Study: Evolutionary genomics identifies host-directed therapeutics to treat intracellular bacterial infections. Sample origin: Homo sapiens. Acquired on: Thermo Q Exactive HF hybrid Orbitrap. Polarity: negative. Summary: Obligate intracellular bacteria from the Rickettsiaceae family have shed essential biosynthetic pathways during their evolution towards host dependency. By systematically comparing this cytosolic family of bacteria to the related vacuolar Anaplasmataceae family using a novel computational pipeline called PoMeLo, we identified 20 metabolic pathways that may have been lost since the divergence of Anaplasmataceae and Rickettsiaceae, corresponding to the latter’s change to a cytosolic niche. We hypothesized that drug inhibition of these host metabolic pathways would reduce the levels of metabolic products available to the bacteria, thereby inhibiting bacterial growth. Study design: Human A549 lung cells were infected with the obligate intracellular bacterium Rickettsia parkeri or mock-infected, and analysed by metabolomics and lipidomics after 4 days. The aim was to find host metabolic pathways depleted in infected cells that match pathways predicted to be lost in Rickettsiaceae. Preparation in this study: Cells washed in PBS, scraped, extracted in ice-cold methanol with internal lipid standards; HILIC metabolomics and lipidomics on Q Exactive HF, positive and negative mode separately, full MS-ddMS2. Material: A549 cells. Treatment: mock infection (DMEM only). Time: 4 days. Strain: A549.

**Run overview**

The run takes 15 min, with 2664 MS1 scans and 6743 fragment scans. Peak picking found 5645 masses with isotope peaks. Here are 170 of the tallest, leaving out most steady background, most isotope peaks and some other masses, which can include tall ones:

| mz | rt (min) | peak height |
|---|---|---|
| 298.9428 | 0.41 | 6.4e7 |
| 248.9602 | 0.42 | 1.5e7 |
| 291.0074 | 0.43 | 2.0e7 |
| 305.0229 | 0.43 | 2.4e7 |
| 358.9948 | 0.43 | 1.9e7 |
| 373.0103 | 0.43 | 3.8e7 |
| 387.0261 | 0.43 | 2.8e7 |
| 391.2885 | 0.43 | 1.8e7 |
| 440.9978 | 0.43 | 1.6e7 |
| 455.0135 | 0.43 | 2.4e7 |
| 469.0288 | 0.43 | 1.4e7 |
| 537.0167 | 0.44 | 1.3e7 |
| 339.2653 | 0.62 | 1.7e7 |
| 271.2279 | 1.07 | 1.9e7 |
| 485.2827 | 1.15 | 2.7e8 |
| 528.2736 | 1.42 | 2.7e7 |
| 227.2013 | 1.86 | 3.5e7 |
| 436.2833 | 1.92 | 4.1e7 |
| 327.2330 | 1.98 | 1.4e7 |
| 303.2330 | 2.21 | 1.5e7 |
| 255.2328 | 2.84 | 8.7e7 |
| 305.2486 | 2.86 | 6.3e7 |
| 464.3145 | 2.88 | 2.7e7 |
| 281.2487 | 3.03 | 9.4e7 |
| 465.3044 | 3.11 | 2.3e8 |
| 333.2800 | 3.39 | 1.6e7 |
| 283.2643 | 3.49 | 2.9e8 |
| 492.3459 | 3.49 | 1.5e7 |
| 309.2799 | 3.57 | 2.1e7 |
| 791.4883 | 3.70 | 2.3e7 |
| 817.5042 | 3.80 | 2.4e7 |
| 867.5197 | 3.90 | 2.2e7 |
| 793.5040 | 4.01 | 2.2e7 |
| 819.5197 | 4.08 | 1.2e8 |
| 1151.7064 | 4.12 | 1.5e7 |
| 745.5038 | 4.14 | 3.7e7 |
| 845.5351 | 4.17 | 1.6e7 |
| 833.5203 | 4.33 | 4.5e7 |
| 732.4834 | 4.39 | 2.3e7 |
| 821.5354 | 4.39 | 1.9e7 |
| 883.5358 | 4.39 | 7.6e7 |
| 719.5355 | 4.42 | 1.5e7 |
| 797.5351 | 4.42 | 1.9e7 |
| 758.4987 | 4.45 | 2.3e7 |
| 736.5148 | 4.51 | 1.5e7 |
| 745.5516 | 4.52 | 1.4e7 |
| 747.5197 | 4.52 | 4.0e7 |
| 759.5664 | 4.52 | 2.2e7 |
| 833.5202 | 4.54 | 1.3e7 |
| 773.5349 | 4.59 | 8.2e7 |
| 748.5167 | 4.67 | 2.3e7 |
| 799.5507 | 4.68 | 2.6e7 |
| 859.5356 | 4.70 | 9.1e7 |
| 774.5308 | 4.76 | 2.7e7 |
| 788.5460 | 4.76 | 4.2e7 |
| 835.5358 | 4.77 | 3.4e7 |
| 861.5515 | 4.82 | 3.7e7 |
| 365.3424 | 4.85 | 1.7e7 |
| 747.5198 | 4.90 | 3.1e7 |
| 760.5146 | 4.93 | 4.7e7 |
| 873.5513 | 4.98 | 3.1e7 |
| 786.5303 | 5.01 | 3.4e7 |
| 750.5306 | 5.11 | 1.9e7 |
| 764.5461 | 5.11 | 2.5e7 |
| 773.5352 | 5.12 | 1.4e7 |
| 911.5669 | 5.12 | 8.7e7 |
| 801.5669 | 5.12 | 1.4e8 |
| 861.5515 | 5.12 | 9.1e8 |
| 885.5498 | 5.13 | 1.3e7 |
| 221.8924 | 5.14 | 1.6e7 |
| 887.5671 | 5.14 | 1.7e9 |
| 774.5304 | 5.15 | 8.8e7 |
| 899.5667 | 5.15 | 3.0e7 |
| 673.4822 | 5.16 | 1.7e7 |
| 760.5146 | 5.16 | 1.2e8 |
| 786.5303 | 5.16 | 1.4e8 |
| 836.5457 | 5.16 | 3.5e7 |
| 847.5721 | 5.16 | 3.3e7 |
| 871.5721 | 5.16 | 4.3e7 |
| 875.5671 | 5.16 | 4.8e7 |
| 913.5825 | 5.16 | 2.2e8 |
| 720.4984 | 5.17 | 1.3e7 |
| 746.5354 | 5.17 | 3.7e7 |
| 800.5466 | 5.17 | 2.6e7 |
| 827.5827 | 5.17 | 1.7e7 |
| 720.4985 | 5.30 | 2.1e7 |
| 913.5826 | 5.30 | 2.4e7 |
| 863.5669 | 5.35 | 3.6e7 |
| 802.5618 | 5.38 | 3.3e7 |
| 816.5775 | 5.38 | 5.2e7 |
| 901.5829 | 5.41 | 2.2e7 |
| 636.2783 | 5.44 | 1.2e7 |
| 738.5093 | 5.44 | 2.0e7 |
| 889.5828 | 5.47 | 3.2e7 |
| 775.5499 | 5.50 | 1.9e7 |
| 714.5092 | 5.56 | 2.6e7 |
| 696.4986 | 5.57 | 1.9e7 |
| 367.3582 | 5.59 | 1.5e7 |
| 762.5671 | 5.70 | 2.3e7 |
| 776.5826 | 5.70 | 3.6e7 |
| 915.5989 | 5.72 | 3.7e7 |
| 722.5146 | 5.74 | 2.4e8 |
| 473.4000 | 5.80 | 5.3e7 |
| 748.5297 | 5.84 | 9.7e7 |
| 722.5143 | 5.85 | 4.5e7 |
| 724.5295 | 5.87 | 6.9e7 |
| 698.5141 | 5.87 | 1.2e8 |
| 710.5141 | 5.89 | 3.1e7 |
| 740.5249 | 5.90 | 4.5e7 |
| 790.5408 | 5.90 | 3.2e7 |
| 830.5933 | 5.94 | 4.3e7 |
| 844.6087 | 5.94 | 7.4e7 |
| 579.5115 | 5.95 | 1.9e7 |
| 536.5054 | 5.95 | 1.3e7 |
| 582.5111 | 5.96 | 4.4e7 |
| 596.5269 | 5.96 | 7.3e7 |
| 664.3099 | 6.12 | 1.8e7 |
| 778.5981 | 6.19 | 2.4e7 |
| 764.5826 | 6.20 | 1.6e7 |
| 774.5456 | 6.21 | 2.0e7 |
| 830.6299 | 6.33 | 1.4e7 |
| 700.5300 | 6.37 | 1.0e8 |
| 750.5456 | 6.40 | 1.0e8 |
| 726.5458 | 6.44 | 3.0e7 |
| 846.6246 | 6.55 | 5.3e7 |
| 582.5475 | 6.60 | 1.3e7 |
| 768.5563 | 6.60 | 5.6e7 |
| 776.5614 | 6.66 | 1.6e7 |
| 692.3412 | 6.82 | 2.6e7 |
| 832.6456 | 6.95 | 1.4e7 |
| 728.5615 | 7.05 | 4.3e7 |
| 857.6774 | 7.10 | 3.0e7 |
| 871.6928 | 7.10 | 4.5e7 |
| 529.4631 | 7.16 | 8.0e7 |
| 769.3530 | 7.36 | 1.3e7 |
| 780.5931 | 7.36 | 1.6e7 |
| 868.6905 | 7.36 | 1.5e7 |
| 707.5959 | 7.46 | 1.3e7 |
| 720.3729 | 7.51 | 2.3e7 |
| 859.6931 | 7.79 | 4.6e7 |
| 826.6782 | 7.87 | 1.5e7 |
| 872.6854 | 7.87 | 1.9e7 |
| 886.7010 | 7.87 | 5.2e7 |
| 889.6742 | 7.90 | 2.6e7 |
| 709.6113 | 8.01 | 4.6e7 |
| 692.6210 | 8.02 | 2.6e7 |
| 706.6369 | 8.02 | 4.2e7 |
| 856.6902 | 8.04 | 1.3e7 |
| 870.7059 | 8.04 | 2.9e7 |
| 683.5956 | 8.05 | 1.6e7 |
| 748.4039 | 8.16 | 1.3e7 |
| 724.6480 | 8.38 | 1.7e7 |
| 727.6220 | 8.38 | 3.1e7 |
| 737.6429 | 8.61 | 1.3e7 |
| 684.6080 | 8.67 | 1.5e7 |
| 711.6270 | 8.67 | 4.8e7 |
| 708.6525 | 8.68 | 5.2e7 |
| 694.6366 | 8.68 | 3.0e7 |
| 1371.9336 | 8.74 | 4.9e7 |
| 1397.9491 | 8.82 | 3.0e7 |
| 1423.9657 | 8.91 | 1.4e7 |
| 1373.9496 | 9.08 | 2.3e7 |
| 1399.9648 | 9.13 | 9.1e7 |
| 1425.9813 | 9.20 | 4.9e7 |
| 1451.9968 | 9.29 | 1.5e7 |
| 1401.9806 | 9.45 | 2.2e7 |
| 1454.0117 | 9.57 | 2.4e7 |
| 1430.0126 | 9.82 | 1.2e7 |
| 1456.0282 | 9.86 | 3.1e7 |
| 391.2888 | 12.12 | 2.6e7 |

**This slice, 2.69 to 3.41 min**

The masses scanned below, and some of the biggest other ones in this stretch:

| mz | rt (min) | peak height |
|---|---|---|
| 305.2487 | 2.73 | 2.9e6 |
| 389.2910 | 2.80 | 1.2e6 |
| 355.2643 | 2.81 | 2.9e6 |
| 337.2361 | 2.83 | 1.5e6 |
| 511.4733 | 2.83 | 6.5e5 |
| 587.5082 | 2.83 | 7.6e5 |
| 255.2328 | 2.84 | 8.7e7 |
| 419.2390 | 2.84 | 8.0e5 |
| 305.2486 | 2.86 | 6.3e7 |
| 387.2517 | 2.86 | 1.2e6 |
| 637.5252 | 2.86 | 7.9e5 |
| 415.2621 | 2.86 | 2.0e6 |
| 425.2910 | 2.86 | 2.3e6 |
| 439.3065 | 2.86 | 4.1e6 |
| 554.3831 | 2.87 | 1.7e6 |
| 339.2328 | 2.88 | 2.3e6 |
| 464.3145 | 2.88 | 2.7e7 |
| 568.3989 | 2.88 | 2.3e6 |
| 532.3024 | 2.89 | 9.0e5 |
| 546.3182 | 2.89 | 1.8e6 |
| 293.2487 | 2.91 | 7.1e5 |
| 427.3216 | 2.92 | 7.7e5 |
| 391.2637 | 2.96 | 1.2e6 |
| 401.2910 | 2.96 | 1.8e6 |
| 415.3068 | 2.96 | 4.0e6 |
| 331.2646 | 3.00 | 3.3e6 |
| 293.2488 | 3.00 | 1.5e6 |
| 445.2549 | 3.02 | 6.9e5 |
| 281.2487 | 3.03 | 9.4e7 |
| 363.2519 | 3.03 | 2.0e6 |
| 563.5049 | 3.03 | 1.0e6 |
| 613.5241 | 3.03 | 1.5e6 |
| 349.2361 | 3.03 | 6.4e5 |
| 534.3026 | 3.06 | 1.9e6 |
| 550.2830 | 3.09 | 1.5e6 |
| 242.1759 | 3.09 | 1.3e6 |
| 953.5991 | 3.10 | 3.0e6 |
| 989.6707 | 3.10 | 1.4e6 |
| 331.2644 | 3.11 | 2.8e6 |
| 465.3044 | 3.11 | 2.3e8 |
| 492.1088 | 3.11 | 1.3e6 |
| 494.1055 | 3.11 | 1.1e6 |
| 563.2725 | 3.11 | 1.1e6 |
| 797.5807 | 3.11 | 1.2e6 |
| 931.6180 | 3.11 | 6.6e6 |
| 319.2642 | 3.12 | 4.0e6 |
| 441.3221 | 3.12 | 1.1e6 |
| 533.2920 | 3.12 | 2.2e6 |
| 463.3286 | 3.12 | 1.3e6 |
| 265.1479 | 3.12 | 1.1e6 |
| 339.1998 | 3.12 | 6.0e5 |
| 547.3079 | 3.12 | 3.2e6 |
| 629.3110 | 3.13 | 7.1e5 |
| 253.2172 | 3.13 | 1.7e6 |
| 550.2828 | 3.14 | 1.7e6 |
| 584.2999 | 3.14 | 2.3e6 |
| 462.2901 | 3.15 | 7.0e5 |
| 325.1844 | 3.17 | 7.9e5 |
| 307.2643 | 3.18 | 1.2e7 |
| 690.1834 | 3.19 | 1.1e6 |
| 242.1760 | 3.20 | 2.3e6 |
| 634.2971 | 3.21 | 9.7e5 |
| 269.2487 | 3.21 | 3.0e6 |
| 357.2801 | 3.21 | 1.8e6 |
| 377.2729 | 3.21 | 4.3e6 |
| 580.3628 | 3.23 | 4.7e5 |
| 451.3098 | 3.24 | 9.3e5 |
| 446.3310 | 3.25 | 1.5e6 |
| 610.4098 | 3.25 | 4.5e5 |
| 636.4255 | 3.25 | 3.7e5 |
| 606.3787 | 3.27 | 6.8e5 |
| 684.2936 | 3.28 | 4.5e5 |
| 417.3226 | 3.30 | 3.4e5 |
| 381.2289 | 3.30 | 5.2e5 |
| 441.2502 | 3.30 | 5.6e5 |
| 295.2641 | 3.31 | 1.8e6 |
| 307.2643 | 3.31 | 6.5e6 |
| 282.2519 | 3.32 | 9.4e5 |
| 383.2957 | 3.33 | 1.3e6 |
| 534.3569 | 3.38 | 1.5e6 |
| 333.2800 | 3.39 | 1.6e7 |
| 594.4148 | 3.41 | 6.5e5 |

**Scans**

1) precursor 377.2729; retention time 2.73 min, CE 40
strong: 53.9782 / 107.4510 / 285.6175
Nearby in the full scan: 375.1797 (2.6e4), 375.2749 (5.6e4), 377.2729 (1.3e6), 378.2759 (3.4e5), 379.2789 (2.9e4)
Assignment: Tentative composition C20H41O4S-. This ion alone may not settle the call. Some main peaks are unassigned, so the spectrum may be mixed.

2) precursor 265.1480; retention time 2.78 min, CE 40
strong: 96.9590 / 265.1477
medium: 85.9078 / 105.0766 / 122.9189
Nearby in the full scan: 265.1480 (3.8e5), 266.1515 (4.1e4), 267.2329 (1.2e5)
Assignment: [M-H]- of C12H26O4S; probably Dodecyl sulfate, CCCCCCCCCCCCOS(=O)(=O)O or a near isomer. A better scan would help confirm this.
Annotated peaks:
- 265.1477 C12H25O4S- (precursor)
- 96.9590 HO4S-

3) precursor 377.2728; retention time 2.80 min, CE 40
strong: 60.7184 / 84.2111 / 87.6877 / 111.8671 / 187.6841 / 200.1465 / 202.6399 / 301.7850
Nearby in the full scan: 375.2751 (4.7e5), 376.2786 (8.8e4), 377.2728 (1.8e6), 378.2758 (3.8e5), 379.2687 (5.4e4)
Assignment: Tentative composition C20H41O4S-. This ion alone may not settle the call. Some main peaks are unassigned, so the spectrum may be mixed.

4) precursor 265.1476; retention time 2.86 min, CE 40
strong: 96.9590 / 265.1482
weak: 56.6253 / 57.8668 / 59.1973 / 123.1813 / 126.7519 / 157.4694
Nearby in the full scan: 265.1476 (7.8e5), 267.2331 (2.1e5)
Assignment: [M-H]- of C12H26O4S; probably Dodecyl sulfate, CCCCCCCCCCCCOS(=O)(=O)O or a near isomer. Class: Organic sulfuric acids and derivatives. A better scan would help confirm this.
Annotated peaks:
- 265.1482 C12H25O4S- (precursor)
- 96.9590 HO4S-

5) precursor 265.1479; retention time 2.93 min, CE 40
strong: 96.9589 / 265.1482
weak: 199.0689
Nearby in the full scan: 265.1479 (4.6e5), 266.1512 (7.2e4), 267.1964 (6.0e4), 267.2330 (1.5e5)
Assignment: The ion is C12H25O4S-. A better scan would help confirm this.

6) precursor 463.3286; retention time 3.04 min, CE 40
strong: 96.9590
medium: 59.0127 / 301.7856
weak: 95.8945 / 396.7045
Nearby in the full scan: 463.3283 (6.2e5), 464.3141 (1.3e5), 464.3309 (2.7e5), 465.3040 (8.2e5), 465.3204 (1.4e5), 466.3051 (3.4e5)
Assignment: Tentative composition C24H47O8-. A better scan would help confirm this. Some main peaks are unassigned, so the spectrum may be mixed.

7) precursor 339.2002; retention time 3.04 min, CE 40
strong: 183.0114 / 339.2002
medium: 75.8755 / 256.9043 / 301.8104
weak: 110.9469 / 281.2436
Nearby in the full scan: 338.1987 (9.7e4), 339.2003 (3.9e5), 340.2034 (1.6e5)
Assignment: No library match. Tentative formulas, best first: C19H31O3S- 0.12.

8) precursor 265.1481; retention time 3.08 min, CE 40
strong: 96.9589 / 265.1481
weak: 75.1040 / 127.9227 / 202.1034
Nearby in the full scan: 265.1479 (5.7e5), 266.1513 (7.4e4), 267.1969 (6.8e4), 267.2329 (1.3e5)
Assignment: Tentative composition C12H25O4S-.

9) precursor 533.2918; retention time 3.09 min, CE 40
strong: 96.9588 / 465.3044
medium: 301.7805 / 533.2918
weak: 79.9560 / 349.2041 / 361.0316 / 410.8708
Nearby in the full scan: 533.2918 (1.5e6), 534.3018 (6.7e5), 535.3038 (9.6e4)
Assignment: The ion is C28H46NaO6S-. This ion alone may not settle the call.

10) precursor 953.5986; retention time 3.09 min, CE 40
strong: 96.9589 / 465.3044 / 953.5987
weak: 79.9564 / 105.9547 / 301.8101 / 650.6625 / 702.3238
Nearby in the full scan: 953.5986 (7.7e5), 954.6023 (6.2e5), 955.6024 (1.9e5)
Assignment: Tentative composition C54H90NaO8S2-. This ion alone may not settle the call.

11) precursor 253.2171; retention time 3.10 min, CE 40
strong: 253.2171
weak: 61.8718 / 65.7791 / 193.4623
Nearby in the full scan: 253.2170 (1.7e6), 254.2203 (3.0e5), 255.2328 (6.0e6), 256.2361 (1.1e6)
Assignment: Tentative composition C16H29O2-. A better scan would help confirm this.

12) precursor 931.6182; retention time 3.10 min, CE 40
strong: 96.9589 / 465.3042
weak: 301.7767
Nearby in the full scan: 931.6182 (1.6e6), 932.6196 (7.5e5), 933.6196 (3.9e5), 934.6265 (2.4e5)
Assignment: The ion is C54H91O8S2-. This ion alone may not settle the call.
Annotated peaks:
- 465.3042 C27H45O4S-

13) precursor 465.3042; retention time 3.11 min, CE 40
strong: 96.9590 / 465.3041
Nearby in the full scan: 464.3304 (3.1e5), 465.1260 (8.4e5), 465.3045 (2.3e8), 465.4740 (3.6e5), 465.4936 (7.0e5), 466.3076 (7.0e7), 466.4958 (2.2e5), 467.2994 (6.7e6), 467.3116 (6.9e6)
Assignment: [M-H]- of C27H46O4S; probably cholesterol sulfate, CC(C)CCCC(C)C1CCC2C3CC=C4CC(OS(=O)(=O)O)CCC4(C)C3CCC12C or a near isomer.
Ranked candidates for C27H46O4S [M-H]-:
- cholesterol sulfate, CC(C)CCCC(C)C1CCC2C3CC=C4CC(OS(=O)(=O)O)CCC4(C)C3CCC12C 42%
- CC(CCC(C)(C)C)C1CCC2C3CC=C4CC(OS(=O)(=O)O)CCC4(C)C3CCC12C 3%
- something else 55%
Annotated peaks:
- 465.3041 C27H45O4S- (precursor)
- 96.9590 HO4S-

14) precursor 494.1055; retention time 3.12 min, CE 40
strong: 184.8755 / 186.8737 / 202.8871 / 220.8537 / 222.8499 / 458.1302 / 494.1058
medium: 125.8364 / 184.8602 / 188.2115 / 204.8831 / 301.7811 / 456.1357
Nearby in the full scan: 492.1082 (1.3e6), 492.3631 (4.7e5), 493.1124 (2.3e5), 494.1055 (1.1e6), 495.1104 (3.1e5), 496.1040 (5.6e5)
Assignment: Reads as inorganic or metal-containing ion.

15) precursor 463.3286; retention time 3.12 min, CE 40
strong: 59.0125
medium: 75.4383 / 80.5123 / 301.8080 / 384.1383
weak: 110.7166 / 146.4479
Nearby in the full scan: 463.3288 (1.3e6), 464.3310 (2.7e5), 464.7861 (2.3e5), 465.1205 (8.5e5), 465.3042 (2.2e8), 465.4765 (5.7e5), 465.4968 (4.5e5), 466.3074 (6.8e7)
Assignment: Tentative composition C24H47O8-.

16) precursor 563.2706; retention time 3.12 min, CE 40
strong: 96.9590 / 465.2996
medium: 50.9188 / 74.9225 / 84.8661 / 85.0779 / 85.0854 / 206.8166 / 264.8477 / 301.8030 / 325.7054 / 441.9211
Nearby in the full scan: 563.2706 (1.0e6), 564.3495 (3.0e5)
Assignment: Tentative composition C27H47O8S2-. A better scan would help confirm this.
Ranked candidates for C27H48O8S2 [M-H]-:
- CC(C)CCCC(COS(=O)(=O)O)C1CCC2C3CCC4CC(OS(=O)(=O)O)CCC4(C)C3CCC12C 24%
- CC(C)CCCC(C)C1CCC2C3CC(OS(=O)(=O)O)C4CC(OS(=O)(=O)O)CCC4(C)C3CCC12C 11%
- something else 65%
Annotated peaks:
- 96.9590 HO4S-

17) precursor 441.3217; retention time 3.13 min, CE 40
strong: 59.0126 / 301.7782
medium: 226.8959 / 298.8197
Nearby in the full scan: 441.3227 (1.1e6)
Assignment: Tentative composition C25H45O6-. A better scan would help confirm this.

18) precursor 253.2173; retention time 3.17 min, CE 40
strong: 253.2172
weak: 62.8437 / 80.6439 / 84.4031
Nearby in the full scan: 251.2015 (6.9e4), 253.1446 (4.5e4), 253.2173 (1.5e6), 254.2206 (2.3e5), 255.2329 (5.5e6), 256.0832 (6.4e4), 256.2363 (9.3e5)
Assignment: Tentative composition C16H29O2-. A better scan would help confirm this.

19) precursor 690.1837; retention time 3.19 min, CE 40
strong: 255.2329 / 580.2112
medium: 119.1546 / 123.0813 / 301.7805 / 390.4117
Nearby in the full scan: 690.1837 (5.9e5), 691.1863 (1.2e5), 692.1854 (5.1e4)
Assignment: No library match. Tentative formulas, best first: C39H34NO7P2- 0.30.

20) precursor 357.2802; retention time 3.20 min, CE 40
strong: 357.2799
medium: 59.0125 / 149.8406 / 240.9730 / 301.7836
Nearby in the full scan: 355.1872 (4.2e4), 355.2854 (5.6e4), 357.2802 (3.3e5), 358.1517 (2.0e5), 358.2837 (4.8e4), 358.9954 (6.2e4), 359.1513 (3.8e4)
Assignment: The ion is C24H37O2-. A better scan would help confirm this.

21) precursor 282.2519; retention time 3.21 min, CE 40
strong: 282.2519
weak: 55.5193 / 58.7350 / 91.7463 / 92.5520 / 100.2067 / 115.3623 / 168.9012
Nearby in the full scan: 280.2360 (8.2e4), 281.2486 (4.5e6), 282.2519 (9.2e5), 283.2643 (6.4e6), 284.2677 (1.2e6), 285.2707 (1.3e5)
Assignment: Tentative composition C18H33O2-. What was isolated is the M+1 isotope of that ion.

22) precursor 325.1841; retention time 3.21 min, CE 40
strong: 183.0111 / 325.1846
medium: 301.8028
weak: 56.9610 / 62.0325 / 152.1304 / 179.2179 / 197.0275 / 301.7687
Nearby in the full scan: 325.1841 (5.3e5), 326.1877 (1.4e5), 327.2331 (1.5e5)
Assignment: [M-H]- of C18H30O3S; a weak lead is 4-dodecan-3-ylbenzenesulfonic acid, CCCCCCCCCC(CC)c1ccc(S(=O)(=O)O)cc1 or something close to it. Class: Benzene and substituted derivatives. A better scan would help confirm this.
Ranked candidates for C18H30O3S [M-H]-:
- 4-dodecan-3-ylbenzenesulfonic acid, CCCCCCCCCC(CC)c1ccc(S(=O)(=O)O)cc1 22%
- Dodecylbenzenesulfonic acid, CCCCCCCCCCCCc1ccc(S(=O)(=O)O)cc1 7%
- 4-dodecan-4-ylbenzenesulfonic acid, CCCCCCCCC(CCC)c1ccc(S(=O)(=O)O)cc1 5%
- 4-dodecan-6-ylbenzenesulfonic acid, CCCCCCC(CCCCC)c1ccc(S(=O)(=O)O)cc1 5%
- 4-dodecan-5-ylbenzenesulfonic acid, CCCCCCCC(CCCC)c1ccc(S(=O)(=O)O)cc1 5%
- something else 56%
Annotated peaks:
- 325.1846 C18H29O3S- (precursor)
- 197.0275 C9H9O3S-
- 183.0111 C8H7O3S-

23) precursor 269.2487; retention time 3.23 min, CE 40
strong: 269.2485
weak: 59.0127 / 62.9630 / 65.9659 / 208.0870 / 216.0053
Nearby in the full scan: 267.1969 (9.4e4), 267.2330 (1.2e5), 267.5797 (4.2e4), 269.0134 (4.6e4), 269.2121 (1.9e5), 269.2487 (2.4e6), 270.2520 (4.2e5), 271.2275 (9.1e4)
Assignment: Tentative composition C17H33O2-. A better scan would help confirm this.

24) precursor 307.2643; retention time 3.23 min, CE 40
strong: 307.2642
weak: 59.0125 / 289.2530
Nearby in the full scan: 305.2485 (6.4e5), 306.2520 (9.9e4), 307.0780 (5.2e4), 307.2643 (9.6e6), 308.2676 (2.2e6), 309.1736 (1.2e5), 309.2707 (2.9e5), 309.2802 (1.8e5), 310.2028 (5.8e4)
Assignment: Tentative composition C20H35O2-. A better scan would help confirm this.

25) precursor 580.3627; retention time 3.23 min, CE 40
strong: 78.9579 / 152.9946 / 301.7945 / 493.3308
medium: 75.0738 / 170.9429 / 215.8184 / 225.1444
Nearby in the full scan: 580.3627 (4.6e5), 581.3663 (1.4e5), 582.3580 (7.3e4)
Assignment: A weak lead: LPS 22:0, C28H56NO9P, [M-H]-.

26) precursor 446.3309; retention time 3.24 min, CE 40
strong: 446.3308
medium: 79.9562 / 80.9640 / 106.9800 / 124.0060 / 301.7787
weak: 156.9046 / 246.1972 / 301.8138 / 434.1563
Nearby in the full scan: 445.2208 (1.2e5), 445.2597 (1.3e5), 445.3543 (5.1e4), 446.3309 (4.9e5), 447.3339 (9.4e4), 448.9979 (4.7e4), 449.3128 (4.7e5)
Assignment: Tentative composition C24H48NO4S-. A better scan would help confirm this.

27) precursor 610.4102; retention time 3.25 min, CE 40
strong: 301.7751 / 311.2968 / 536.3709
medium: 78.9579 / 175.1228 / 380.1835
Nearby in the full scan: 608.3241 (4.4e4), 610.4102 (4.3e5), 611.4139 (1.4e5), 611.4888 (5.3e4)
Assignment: The ion is C30H61NO9P-. A better scan would help confirm this.

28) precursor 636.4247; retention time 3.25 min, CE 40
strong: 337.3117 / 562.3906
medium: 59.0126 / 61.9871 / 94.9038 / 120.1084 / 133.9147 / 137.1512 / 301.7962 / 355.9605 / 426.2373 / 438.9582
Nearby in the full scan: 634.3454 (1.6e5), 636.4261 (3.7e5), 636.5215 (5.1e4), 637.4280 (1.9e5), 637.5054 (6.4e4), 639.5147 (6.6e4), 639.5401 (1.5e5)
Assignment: The ion is C32H63NO9P-. A better scan would help confirm this.

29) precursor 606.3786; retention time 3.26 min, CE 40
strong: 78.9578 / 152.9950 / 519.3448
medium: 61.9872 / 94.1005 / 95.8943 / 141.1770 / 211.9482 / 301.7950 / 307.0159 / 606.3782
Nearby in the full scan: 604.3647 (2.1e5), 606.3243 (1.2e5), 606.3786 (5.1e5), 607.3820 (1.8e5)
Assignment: The ion is C30H57NO9P-.
Annotated peaks:
- 606.3782 C30H57NO9P- (precursor)
- 519.3448 C27H52O7P- loss of C3H5NO2
- 152.9950 C3H6O5P-

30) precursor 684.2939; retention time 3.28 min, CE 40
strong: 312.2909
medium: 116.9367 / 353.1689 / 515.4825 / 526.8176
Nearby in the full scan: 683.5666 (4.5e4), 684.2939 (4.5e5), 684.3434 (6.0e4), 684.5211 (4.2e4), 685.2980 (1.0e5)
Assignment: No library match. Tentative formulas, best first: C25H50NO20- 0.21.

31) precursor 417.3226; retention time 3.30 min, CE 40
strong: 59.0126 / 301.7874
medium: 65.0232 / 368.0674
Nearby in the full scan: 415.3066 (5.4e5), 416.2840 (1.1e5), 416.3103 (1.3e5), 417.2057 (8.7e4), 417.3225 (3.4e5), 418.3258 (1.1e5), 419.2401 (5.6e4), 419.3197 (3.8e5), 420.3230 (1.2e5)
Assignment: Tentative composition C23H45O6-. A better scan would help confirm this.

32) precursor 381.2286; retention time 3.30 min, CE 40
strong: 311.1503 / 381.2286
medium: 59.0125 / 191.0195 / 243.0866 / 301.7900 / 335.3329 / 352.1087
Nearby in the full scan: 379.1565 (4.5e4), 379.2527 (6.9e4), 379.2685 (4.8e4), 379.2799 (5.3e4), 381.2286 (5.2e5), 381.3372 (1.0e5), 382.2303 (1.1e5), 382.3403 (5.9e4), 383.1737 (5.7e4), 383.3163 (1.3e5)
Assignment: Tentative composition C21H33O6-. A better scan would help confirm this.
Annotated peaks:
- 381.2286 C21H33O6- (precursor)
- 311.1503 C16H23O6- loss of C5H10
- 243.0866 C11H15O6-

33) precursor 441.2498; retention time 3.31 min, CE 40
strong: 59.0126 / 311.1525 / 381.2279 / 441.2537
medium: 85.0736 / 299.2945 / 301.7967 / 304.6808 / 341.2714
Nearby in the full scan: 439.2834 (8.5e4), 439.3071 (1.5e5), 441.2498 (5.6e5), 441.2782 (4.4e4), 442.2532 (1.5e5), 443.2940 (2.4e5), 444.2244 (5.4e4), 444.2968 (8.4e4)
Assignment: Tentative composition C23H37O8-. This ion alone may not settle the call.

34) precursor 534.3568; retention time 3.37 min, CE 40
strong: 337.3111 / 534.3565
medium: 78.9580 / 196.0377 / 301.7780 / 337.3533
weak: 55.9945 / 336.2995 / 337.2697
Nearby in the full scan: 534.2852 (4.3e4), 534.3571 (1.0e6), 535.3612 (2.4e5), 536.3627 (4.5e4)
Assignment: lysophosphatidylethanolamine; LPE 22:1; C27H54NO7P; [M-H]-.
Annotated peaks:
- 534.3565 C27H53NO7P- (precursor)
- 337.3111 C22H41O2-
- 196.0377 C5H11NO5P-
- 78.9580 O3P-

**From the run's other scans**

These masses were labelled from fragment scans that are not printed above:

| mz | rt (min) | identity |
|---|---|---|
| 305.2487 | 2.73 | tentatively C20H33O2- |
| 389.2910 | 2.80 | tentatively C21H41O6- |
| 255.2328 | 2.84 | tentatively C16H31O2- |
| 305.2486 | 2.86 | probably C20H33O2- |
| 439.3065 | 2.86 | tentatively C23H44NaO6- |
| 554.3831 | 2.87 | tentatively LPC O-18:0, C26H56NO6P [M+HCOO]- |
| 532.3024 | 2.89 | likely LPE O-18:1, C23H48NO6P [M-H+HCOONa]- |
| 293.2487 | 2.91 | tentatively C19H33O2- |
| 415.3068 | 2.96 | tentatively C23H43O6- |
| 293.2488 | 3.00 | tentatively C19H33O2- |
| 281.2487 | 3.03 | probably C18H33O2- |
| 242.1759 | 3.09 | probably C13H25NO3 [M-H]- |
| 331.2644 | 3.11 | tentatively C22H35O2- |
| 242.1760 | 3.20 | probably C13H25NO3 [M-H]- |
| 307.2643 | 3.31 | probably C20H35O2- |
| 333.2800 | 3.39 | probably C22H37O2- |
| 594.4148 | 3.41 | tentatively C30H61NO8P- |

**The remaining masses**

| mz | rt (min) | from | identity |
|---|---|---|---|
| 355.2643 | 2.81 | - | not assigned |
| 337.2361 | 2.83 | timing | probably [M-H+CH3COONa]- of the molecule that gives 255.2328 (tentatively C16H32O2) |
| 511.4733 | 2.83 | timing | probably [2M-H]- of the molecule that gives 255.2328 (tentatively C16H32O2) |
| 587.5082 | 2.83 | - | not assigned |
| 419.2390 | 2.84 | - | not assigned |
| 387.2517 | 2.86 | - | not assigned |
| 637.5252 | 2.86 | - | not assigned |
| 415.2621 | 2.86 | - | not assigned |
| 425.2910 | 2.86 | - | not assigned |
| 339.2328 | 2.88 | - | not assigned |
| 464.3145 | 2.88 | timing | probably [M-H]- of the molecule that gives 532.3024 (likely LPE O-18:1) |
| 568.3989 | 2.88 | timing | probably [M+CH3COO]- of the molecule that gives 554.3831 (tentatively LPC O-18:0) |
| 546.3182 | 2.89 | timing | probably [M-H+CH3COONa]- of the molecule that gives 532.3024 (likely LPE O-18:1) |
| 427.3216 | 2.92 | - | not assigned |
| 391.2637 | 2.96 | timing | probably [M+Cl]- of the molecule that gives 415.3068 (tentatively C21H40O4) |
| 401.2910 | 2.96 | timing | probably [M+HCOO]- of the molecule that gives 415.3068 (tentatively C21H40O4) |
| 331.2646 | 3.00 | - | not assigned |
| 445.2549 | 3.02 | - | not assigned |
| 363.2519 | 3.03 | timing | probably [M-H+CH3COONa]- of the molecule that gives 281.2487 (C18H34O2) |
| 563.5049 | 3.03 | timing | probably [2M-H]- of the molecule that gives 281.2487 (C18H34O2) |
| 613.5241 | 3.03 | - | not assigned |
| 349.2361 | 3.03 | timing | probably [M-H+HCOONa]- of the molecule that gives 281.2487 (C18H34O2) |
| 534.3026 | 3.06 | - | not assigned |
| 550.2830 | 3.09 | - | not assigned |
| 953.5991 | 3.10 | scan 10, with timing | probably [2M+Na-2H]- of the molecule that gives 465.3044 (likely cholesterol sulfate or an isomer) |
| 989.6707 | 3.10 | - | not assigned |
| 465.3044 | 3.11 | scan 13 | likely cholesterol sulfate or an isomer, C27H46O4S [M-H]- |
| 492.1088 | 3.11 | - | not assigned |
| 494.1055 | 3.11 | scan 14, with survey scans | probably an isotope peak of 492.1088 |
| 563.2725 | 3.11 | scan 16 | tentatively C27H47O8S2- |
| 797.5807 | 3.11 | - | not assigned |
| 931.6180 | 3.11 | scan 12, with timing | probably [2M-H]- of the molecule that gives 465.3044 (likely cholesterol sulfate or an isomer) |
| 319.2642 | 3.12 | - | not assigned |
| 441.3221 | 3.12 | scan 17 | tentatively C25H45O6- |
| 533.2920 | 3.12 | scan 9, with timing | probably [M-H+HCOONa]- of the molecule that gives 465.3044 (likely cholesterol sulfate or an isomer) |
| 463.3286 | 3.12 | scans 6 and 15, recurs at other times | tentatively C24H47O8- (the spectrum may be mixed) (perhaps background, or a peak's tail) |
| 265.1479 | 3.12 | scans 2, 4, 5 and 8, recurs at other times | likely Dodecyl sulfate or an isomer, C12H26O4S [M-H]-, usually a lab contaminant (perhaps background, or a peak's tail) |
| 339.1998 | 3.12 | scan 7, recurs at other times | not assigned (perhaps background, or a peak's tail) |
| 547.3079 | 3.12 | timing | probably [M-H+CH3COONa]- of the molecule that gives 465.3044 (likely cholesterol sulfate or an isomer) |
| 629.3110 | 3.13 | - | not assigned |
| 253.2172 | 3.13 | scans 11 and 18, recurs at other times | tentatively C16H29O2- (perhaps background, or a peak's tail) |
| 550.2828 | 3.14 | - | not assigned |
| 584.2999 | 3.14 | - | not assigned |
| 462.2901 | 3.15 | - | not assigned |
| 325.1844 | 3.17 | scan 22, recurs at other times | tentatively 4-dodecan-3-ylbenzenesulfonic acid or an isomer, C18H30O3S [M-H]-, usually a lab contaminant (perhaps background, or a peak's tail) |
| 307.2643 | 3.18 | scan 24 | tentatively C20H35O2- |
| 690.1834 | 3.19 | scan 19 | not assigned |
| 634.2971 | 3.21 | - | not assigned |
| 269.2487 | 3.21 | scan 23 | tentatively C17H33O2- |
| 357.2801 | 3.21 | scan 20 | probably C24H37O2- |
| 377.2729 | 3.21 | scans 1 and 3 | tentatively C20H41O4S- (the spectrum may be mixed) |
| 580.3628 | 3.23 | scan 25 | tentatively LPS 22:0, C28H56NO9P [M-H]- |
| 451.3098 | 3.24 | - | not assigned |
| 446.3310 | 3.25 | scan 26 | tentatively C24H48NO4S- |
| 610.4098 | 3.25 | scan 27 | probably C30H61NO9P- |
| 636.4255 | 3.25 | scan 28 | probably C32H63NO9P- |
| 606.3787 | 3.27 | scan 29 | C30H57NO9P- |
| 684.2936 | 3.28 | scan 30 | not assigned |
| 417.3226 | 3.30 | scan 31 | tentatively C23H45O6- |
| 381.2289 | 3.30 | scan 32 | tentatively C21H33O6- |
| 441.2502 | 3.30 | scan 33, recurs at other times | tentatively C23H37O8- (perhaps background, or a peak's tail) |
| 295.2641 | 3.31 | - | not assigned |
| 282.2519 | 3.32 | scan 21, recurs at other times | perhaps an isotope peak of C18H33O2- (perhaps background, or a peak's tail) |
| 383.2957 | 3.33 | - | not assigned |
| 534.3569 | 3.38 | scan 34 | LPE 22:1, C27H54NO7P [M-H]- |

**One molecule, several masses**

- At 2.84 min, 3 masses probably come from one molecule, C16H32O2: 255.2328 [M-H]-, 337.2361 [M-H+CH3COONa]- and 511.4733 [2M-H]-.
- At 2.87 min, 2 masses probably come from one molecule, tentatively LPC O-18:0 (C26H56NO6P): 554.3831 [M+HCOO]- and 568.3989 [M+CH3COO]-.
- At 2.89 min, 3 masses probably come from one molecule, likely LPE O-18:1 (C23H48NO6P): 532.3024 [M-H+HCOONa]-, 464.3145 [M-H]- and 546.3182 [M-H+CH3COONa]-.
- At 2.96 min, 3 masses probably come from one molecule, C21H40O4: 415.3068 [M+CH3COO]-, 401.2910 [M+HCOO]- and 391.2637 [M+Cl]-.
- At 3.03 min, 4 masses probably come from one molecule, C18H34O2: 281.2487 [M-H]-, 349.2361 [M-H+HCOONa]-, 363.2519 [M-H+CH3COONa]- and 563.5049 [2M-H]-.
- At 3.11 min, 5 masses probably come from one molecule, likely cholesterol sulfate or an isomer (C27H46O4S): 465.3044 [M-H]-, 533.2920 [M-H+HCOONa]-, 547.3079 [M-H+CH3COONa]-, 931.6180 [2M-H]- and 953.5991 [2M+Na-2H]-.